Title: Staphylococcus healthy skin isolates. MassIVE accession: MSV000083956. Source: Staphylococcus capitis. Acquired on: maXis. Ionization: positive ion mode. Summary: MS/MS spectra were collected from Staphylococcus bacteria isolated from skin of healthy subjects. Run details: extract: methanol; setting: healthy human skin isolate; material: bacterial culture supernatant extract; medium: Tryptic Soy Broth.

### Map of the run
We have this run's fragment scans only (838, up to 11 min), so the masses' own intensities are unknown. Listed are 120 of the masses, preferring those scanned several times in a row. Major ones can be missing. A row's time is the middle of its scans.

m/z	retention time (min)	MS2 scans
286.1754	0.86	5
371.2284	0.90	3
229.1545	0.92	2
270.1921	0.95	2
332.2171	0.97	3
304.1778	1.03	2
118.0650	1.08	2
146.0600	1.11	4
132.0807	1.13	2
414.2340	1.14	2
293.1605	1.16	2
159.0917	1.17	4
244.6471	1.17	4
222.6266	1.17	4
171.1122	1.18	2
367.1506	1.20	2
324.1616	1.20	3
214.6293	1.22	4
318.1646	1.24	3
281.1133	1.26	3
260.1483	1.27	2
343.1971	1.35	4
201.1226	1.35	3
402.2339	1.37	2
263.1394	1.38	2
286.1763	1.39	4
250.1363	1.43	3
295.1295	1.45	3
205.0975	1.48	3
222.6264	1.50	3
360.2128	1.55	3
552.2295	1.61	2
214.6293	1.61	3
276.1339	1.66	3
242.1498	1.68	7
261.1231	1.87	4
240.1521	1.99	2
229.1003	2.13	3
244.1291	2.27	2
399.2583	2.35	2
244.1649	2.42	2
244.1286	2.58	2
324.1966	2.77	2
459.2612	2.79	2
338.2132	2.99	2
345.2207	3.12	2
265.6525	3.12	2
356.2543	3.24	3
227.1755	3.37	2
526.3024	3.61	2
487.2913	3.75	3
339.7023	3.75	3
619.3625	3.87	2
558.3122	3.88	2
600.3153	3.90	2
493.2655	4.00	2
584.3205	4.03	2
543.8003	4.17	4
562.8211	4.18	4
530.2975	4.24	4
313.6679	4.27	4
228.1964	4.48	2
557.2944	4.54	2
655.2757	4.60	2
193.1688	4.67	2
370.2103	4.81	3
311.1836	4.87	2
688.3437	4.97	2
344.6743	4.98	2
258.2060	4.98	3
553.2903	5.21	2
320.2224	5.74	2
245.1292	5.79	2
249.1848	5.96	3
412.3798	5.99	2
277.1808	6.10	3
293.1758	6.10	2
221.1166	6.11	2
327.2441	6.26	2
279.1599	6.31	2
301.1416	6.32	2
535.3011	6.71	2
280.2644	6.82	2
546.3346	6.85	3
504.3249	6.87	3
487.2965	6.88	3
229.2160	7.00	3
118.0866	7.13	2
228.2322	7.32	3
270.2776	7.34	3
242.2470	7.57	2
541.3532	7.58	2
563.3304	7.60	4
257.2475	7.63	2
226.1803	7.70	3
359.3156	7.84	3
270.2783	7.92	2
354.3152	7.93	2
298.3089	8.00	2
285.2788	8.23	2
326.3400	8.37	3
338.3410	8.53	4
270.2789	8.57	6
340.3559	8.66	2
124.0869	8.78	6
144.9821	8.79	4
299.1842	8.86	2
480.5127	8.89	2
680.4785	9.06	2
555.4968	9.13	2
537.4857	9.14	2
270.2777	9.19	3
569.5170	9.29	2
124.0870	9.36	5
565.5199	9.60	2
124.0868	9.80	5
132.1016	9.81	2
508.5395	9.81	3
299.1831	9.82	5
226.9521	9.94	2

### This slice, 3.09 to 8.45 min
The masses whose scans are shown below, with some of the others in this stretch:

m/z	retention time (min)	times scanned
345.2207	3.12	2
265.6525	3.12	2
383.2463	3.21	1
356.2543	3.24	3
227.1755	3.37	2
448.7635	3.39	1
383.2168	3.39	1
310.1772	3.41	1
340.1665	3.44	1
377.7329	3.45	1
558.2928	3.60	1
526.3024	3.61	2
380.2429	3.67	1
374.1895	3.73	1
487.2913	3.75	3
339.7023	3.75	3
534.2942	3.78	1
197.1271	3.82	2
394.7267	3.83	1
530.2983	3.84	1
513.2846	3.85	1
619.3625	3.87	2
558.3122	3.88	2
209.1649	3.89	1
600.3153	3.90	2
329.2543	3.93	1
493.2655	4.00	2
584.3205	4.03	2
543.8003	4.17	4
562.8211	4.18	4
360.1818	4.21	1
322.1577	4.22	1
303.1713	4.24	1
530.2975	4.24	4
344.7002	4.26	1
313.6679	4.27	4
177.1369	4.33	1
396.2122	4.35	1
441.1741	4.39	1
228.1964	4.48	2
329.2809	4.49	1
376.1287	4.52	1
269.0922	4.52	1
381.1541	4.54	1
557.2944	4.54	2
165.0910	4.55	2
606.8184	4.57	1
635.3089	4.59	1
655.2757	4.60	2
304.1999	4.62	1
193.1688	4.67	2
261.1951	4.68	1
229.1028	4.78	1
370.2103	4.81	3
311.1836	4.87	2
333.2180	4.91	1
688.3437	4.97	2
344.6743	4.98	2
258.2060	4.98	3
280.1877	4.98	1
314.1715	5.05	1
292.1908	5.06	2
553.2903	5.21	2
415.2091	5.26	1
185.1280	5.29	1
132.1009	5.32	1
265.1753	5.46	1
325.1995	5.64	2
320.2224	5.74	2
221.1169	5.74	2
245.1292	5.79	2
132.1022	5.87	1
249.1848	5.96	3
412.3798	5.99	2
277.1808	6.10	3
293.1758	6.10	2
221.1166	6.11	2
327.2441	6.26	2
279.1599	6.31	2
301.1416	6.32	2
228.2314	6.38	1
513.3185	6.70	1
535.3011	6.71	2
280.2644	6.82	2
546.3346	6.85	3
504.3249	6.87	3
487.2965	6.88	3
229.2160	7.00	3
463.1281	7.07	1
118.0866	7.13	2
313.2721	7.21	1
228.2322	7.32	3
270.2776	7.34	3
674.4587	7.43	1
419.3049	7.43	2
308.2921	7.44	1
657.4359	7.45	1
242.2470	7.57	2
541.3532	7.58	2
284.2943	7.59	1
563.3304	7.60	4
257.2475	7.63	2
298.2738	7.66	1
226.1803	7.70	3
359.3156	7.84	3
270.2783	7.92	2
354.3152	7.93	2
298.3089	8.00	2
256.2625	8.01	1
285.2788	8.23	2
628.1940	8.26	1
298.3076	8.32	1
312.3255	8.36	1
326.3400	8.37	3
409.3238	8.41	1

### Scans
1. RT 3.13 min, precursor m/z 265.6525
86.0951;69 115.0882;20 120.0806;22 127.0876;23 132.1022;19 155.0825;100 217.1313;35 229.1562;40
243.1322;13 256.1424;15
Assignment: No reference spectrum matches. No confident formula.

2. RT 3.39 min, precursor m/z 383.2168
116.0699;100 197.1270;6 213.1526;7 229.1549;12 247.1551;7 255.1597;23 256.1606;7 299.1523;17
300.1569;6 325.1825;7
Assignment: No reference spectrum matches. No confident formula. Fragments with one fitting formula: 116.0699 C5H10NO2+.

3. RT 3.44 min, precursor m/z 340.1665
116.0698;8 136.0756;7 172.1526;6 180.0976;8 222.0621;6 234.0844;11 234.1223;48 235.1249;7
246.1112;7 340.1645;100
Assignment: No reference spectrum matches. No confident formula. Fragments with one fitting formula: 116.0698 C5H10NO2+.

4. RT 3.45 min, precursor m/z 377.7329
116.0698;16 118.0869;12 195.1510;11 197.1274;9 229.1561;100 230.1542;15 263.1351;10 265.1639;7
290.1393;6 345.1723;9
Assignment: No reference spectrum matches. No confident formula. Fragments with one fitting formula: 118.0869 C5H12NO2+, 116.0698 C5H10NO2+.

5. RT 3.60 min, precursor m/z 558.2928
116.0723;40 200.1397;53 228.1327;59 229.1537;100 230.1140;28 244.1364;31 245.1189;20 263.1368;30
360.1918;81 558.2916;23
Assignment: Tentative composition C28H40N5O7+. This scan alone may not settle the call.
Assigned peaks: 558.2916 = C28H40N5O7+ precursor; 245.1189 = C15H17O3+; 230.1140 = C9H16N3O4+; 229.1537 = C11H21N2O3+; 228.1327 = C10H18N3O3+; 200.1397 = C9H18N3O2+; 116.0723 = C5H10NO2+

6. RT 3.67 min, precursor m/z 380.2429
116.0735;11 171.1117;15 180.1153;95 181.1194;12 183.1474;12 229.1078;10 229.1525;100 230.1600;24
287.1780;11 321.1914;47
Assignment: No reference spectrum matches. No confident formula.

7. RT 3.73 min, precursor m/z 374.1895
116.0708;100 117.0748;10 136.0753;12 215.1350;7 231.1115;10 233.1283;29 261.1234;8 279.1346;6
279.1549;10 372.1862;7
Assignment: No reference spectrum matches. Candidate ion formulas, none certain: C20H28N3O2S+ 0.19. Fragments with one fitting formula: 116.0708 C5H10NO2+.

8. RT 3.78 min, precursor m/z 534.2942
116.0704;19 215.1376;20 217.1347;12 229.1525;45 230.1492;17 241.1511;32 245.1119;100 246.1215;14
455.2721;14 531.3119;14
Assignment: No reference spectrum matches. No confident formula. Fragments with one fitting formula: 116.0704 C5H10NO2+.

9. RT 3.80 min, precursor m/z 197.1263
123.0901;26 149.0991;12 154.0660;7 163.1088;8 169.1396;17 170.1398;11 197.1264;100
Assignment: Tentative composition C10H17N2O2+. This scan alone may not settle the call.

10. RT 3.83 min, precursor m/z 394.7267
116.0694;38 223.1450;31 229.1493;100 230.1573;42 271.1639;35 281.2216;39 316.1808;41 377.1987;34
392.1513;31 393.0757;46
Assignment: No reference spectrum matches. No confident formula. Fragments with one fitting formula: 116.0694 C5H10NO2+.

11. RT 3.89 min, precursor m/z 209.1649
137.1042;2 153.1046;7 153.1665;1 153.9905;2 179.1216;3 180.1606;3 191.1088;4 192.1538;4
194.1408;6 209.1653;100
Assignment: The ion is C12H21N2O+. This scan alone may not settle the call.

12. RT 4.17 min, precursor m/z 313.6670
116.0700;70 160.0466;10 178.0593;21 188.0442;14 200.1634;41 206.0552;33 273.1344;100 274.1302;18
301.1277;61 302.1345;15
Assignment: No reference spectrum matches. No confident formula.

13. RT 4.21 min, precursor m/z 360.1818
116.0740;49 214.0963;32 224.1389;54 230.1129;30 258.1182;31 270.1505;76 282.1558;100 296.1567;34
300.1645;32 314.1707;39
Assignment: Tentative composition C20H26NO5+. This scan alone may not settle the call.

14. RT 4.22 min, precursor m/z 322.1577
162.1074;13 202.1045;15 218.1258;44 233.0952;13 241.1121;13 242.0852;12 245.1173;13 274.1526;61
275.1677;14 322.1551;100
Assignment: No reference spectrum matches. No confident formula. Neutral losses: CH4S to 274.1526.

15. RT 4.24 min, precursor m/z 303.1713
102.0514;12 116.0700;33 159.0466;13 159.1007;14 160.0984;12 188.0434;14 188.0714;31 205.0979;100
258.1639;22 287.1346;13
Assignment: Likely formula C17H22N2O3 ([M+H]+, ion C17H23N2O3+). This scan alone may not settle the call.
Assigned peaks: 205.0979 = C11H13N2O2+; 188.0714 = C11H10NO2+; 159.1007 = C8H15O3+; 116.0700 = C5H10NO2+

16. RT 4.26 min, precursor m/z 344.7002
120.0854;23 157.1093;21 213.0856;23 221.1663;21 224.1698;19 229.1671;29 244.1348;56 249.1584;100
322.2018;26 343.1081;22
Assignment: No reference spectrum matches. No confident formula.

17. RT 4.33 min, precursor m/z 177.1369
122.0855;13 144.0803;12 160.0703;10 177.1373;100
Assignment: Tentative composition C11H17N2+. This scan alone may not settle the call.

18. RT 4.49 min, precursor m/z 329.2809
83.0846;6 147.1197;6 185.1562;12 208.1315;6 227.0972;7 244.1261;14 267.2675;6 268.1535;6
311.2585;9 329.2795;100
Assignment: Tentative composition C18H37N2O3+. This scan alone may not settle the call.

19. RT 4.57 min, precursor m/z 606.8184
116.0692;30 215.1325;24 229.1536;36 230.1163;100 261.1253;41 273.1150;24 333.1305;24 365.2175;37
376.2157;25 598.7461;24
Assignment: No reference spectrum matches. No confident formula. Fragments with one fitting formula: 116.0692 C5H10NO2+.

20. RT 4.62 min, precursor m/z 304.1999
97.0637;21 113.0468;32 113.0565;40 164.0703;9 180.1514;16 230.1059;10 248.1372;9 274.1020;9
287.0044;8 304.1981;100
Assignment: Likely formula C17H25N3O2 ([M+H]+, ion C17H26N3O2+). This scan alone may not settle the call.
Assigned peaks: 304.1981 = C17H26N3O2+ precursor; 248.1372 = C13H18N3O2+; 164.0703 = C9H10NO2+; 97.0637 = C6H9O+

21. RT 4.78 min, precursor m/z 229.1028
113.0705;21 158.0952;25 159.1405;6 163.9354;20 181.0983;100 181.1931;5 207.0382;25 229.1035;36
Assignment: [M+H]+ of C10H16N2O2S; a weak lead is cyclo(methionylpropyl), CSCCC1NC(=O)C2CCCN2C1=O or something close to it. This scan alone may not settle the call.
Assigned peaks: 181.0983 = C9H13N2O2+; 113.0705 = C5H9N2O+

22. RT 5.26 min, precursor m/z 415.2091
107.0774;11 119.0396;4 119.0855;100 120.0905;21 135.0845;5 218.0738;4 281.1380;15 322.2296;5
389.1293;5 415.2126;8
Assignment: Likely formula C24H30O6 ([M+H]+, ion C24H31O6+).
Assigned peaks: 415.2126 = C24H31O6+ precursor; 281.1380 = C15H21O5+; 119.0855 = C9H11+

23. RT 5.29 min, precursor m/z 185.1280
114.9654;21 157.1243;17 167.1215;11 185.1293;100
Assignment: Tentative composition C9H17N2O2+.

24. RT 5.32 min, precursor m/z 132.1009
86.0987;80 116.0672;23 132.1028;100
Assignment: The ion is C6H14NO2+. This scan alone may not settle the call.

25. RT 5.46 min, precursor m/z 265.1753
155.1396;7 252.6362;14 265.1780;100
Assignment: Tentative composition C14H26NaO3+. This ion alone may not settle the call.

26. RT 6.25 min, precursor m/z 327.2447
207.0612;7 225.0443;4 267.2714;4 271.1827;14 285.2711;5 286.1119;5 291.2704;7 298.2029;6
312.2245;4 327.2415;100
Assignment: Tentative composition C21H31N2O+. This scan alone may not settle the call.

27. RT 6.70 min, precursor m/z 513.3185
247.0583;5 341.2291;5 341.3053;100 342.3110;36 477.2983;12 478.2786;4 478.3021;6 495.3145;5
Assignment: Probably LPG 18:0, C24H49O9P, as [M+H]+.
Assigned peaks: 477.2983 = C24H46O7P+; 341.3053 = C21H41O3+

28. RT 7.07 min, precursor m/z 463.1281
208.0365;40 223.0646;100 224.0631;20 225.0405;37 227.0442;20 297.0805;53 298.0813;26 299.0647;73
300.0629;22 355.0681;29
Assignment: Reads as siloxane background ion.

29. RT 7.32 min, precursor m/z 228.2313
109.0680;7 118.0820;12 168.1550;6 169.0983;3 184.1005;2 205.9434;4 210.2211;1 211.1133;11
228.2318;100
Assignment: Tentative composition C14H30NO+. This scan alone may not settle the call.

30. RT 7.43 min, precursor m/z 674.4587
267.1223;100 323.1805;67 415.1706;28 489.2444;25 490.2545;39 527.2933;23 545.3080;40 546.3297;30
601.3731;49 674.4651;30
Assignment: Tentatively CC(C)(C)c1cc(CCC(=O)OCC(CO)(CO)COC(=O)CCc2cc(C(C)(C)C)c(O)c(C(C)(C)C)c2)cc(C(C)(C)C)c1O (C39H60O8, [M+NH4]+). Class: Benzene and substituted derivatives. This scan alone may not settle the call.
Ranked candidates for C39H60O8 [M+NH4]+: CC(C)(C)c1cc(CCC(=O)OCC(CO)(CO)COC(=O)CCc2cc(C(C)(C)C)c(O)c(C(C)(C)C)c2)cc(C(C)(C)C)c1O 67%; none of these 33%
Assigned peaks: 674.4651 = C39H64NO8+ precursor; 601.3731 = C35H53O8+; 545.3080 = C31H45O8+; 489.2444 = C27H37O8+; 323.1805 = C25H23+; 267.1223 = C14H19O5+

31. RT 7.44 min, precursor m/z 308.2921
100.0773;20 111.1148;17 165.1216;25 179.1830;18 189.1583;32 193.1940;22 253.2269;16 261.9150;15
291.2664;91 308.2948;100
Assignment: Tentative composition C20H38NO+. This scan alone may not settle the call.

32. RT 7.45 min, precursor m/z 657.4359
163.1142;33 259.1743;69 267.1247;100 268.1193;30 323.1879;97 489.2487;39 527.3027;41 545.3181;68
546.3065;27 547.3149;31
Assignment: Appears at about the same time as scan 30, and together they fit one molecule, C39H60O8, as [M+NH4]+ there and [M+H]+ here. That would make the ion C39H61O8+.

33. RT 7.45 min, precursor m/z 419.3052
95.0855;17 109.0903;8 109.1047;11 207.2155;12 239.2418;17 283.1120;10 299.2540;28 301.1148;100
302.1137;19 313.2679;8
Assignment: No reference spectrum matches. No confident formula. Neutral losses: C6H12O6 to 239.2418.

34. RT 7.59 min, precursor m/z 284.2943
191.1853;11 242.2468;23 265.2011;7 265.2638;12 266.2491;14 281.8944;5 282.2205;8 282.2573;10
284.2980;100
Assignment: Tentative composition C18H38NO+.

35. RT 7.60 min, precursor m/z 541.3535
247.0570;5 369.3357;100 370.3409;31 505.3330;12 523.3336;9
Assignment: A weak lead: LPG 20:0, C26H53O9P, [M+H]+.
Assigned peaks: 523.3336 = C26H52O8P+; 369.3357 = C23H45O3+

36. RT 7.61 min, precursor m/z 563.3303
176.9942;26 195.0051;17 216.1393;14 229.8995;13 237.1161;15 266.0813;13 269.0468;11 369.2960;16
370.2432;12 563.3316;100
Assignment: Tentative composition C26H53NaO9P+. This scan alone may not settle the call.

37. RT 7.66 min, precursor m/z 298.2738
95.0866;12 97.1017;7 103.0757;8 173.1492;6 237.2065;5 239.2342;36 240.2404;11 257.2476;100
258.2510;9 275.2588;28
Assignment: Tentative composition C18H36NO2+. This scan alone may not settle the call.
Assigned peaks: 257.2476 = C16H33O2+; 239.2342 = C16H31O+; 103.0757 = C5H11O2+; 97.1017 = C7H13+; 95.0866 = C7H11+

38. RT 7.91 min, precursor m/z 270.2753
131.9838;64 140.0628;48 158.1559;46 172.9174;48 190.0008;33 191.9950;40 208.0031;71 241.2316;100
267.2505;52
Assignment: Tentative composition C17H36NO+. This scan alone may not settle the call.

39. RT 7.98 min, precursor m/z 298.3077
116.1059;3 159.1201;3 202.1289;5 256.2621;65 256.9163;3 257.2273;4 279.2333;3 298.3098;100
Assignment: Likely formula C19H39NO ([M+H]+, ion C19H40NO+). This scan alone may not settle the call.
Assigned peaks: 298.3098 = C19H40NO+ precursor; 256.2621 = C16H34NO+; 116.1059 = C6H14NO+

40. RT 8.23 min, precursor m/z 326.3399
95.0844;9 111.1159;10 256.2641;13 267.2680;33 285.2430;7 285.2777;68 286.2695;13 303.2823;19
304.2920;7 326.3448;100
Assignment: Tentative composition C21H44NO+. This scan alone may not settle the call.

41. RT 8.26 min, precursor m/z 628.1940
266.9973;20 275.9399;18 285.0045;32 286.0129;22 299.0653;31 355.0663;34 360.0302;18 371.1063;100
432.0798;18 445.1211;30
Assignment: Reads as siloxane background ion. This scan alone may not settle the call.

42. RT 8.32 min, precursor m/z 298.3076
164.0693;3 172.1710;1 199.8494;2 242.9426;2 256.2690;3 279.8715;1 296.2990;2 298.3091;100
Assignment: Tentative composition C19H40NO+. This scan alone may not settle the call.

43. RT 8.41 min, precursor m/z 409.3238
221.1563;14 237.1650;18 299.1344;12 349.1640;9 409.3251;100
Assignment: Tentative composition C23H46NaO4+. This ion alone may not settle the call.

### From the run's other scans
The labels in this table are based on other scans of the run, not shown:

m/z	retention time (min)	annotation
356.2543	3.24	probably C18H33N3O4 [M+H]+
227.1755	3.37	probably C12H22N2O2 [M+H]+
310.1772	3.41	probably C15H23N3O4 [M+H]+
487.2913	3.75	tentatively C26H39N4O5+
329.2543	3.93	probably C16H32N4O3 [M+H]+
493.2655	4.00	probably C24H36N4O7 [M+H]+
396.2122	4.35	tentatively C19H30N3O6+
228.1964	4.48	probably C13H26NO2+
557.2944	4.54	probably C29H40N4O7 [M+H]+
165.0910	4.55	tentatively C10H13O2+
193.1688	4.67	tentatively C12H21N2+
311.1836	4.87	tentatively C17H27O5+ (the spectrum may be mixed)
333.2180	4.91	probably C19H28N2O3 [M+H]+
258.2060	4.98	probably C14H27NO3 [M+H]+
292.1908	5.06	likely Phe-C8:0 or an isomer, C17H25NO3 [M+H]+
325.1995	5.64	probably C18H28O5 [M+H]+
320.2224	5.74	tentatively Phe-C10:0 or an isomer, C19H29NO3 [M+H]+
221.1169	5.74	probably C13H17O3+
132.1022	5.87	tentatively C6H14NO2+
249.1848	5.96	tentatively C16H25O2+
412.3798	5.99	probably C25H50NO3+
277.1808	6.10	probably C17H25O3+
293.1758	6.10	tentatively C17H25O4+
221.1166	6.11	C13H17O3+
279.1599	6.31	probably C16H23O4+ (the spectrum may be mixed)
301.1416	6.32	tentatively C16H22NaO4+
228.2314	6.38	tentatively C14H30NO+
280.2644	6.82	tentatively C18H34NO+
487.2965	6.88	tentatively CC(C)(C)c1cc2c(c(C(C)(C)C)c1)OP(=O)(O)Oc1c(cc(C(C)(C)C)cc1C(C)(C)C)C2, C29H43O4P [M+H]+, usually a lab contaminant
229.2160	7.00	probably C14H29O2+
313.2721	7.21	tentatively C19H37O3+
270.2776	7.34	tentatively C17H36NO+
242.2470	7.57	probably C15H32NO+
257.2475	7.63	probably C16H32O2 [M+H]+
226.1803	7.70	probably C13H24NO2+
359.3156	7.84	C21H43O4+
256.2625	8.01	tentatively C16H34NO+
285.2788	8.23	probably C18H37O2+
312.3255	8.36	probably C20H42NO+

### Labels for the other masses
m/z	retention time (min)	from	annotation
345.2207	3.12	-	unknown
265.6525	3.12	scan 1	unknown
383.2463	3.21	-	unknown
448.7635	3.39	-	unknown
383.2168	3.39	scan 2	unknown
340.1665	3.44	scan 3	unknown
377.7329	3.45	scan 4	unknown
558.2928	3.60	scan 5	tentatively C28H40N5O7+
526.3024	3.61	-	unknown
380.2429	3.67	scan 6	unknown
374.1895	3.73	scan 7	unknown
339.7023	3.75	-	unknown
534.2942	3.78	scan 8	unknown
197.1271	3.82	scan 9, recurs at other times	tentatively C10H17N2O2+ (perhaps background, or a peak's tail)
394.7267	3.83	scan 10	unknown
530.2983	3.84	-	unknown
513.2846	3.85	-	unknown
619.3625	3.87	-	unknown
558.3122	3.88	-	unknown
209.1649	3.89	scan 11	probably C12H21N2O+
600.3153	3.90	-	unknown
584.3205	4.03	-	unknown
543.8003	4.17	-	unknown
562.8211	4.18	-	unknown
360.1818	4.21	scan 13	tentatively C20H26NO5+
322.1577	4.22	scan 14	unknown
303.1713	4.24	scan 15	probably C17H22N2O3 [M+H]+
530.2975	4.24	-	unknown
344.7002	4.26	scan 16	unknown
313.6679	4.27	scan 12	unknown
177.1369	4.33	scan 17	tentatively C11H17N2+
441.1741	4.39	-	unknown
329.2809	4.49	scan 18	tentatively C18H37N2O3+
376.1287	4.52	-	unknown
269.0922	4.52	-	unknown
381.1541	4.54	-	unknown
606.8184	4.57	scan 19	unknown
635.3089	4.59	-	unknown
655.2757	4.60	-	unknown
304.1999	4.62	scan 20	probably C17H25N3O2 [M+H]+
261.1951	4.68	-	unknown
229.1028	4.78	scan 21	tentatively cyclo(methionylpropyl) or an isomer, C10H16N2O2S [M+H]+
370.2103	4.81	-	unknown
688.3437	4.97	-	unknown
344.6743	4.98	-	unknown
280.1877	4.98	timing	probably [M+Na]+ of the molecule that gives 258.2060 (C14H27NO3)
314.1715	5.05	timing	probably [M+Na]+ of the molecule that gives 292.1908 (likely Phe-C8:0 or an isomer)
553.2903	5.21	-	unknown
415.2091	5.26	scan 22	probably C24H30O6 [M+H]+
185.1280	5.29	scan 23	tentatively C9H17N2O2+
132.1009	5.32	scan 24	probably C6H14NO2+
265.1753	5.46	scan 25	tentatively C14H26NaO3+
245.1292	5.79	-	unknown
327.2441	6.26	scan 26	tentatively C21H31N2O+
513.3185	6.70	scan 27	likely LPG 18:0, C24H49O9P [M+H]+
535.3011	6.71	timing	probably [M+Na]+ of the molecule that gives 513.3185 (likely LPG 18:0)
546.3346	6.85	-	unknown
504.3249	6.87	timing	probably [M+NH4]+ of the molecule that gives 487.2965 (C29H43O4P), usually a lab contaminant
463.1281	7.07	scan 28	probably a siloxane background ion
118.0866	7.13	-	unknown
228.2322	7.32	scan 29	tentatively C14H30NO+
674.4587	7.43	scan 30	tentatively CC(C)(C)c1cc(CCC(=O)OCC(CO)(CO)COC(=O)CCc2cc(C(C)(C)C)c(O)c(C(C)(C)C)c2)cc(C(C)(C)C)c1O, C39H60O8 [M+NH4]+, usually a lab contaminant
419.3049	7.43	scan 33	unknown
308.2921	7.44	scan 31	tentatively C20H38NO+
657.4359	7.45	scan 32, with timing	probably [M+H]+ of the molecule that gives 674.4587 (C39H60O8), usually a lab contaminant
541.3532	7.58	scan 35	tentatively LPG 20:0, C26H53O9P [M+H]+
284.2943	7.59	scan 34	tentatively C18H38NO+
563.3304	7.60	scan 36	tentatively C26H53NaO9P+
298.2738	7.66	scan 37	tentatively C18H36NO2+
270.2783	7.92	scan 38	tentatively C17H36NO+
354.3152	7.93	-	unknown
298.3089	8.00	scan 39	probably C19H39NO [M+H]+
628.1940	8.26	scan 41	probably a siloxane background ion
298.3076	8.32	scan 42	tentatively C19H40NO+
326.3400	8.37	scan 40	tentatively C21H44NO+
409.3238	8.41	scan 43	tentatively C23H46NaO4+

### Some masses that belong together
- At 4.98 min, 2 masses probably come from one molecule, C14H27NO3: 258.2060 [M+H]+ and 280.1877 [M+Na]+.
- At 5.06 min, 2 masses probably come from one molecule, likely Phe-C8:0 or an isomer (C17H25NO3): 292.1908 [M+H]+ and 314.1715 [M+Na]+.
- At 6.70 min, 2 masses probably come from one molecule, likely LPG 18:0 (C24H49O9P): 513.3185 [M+H]+ and 535.3011 [M+Na]+.
- At 6.88 min, 2 masses probably come from one molecule, tentatively CC(C)(C)c1cc2c(c(C(C)(C)C)c1)OP(=O)(O)Oc1c(cc(C(C)(C)C)cc1C(C)(C)C)C2 (C29H43O4P), usually a lab contaminant: 487.2965 [M+H]+ and 504.3249 [M+NH4]+.
- At 7.43 min, 2 masses probably come from one molecule, tentatively CC(C)(C)c1cc(CCC(=O)OCC(CO)(CO)COC(=O)CCc2cc(C(C)(C)C)c(O)c(C(C)(C)C)c2)cc(C(C)(C)C)c1O (C39H60O8), usually a lab contaminant: 674.4587 [M+NH4]+ and 657.4359 [M+H]+.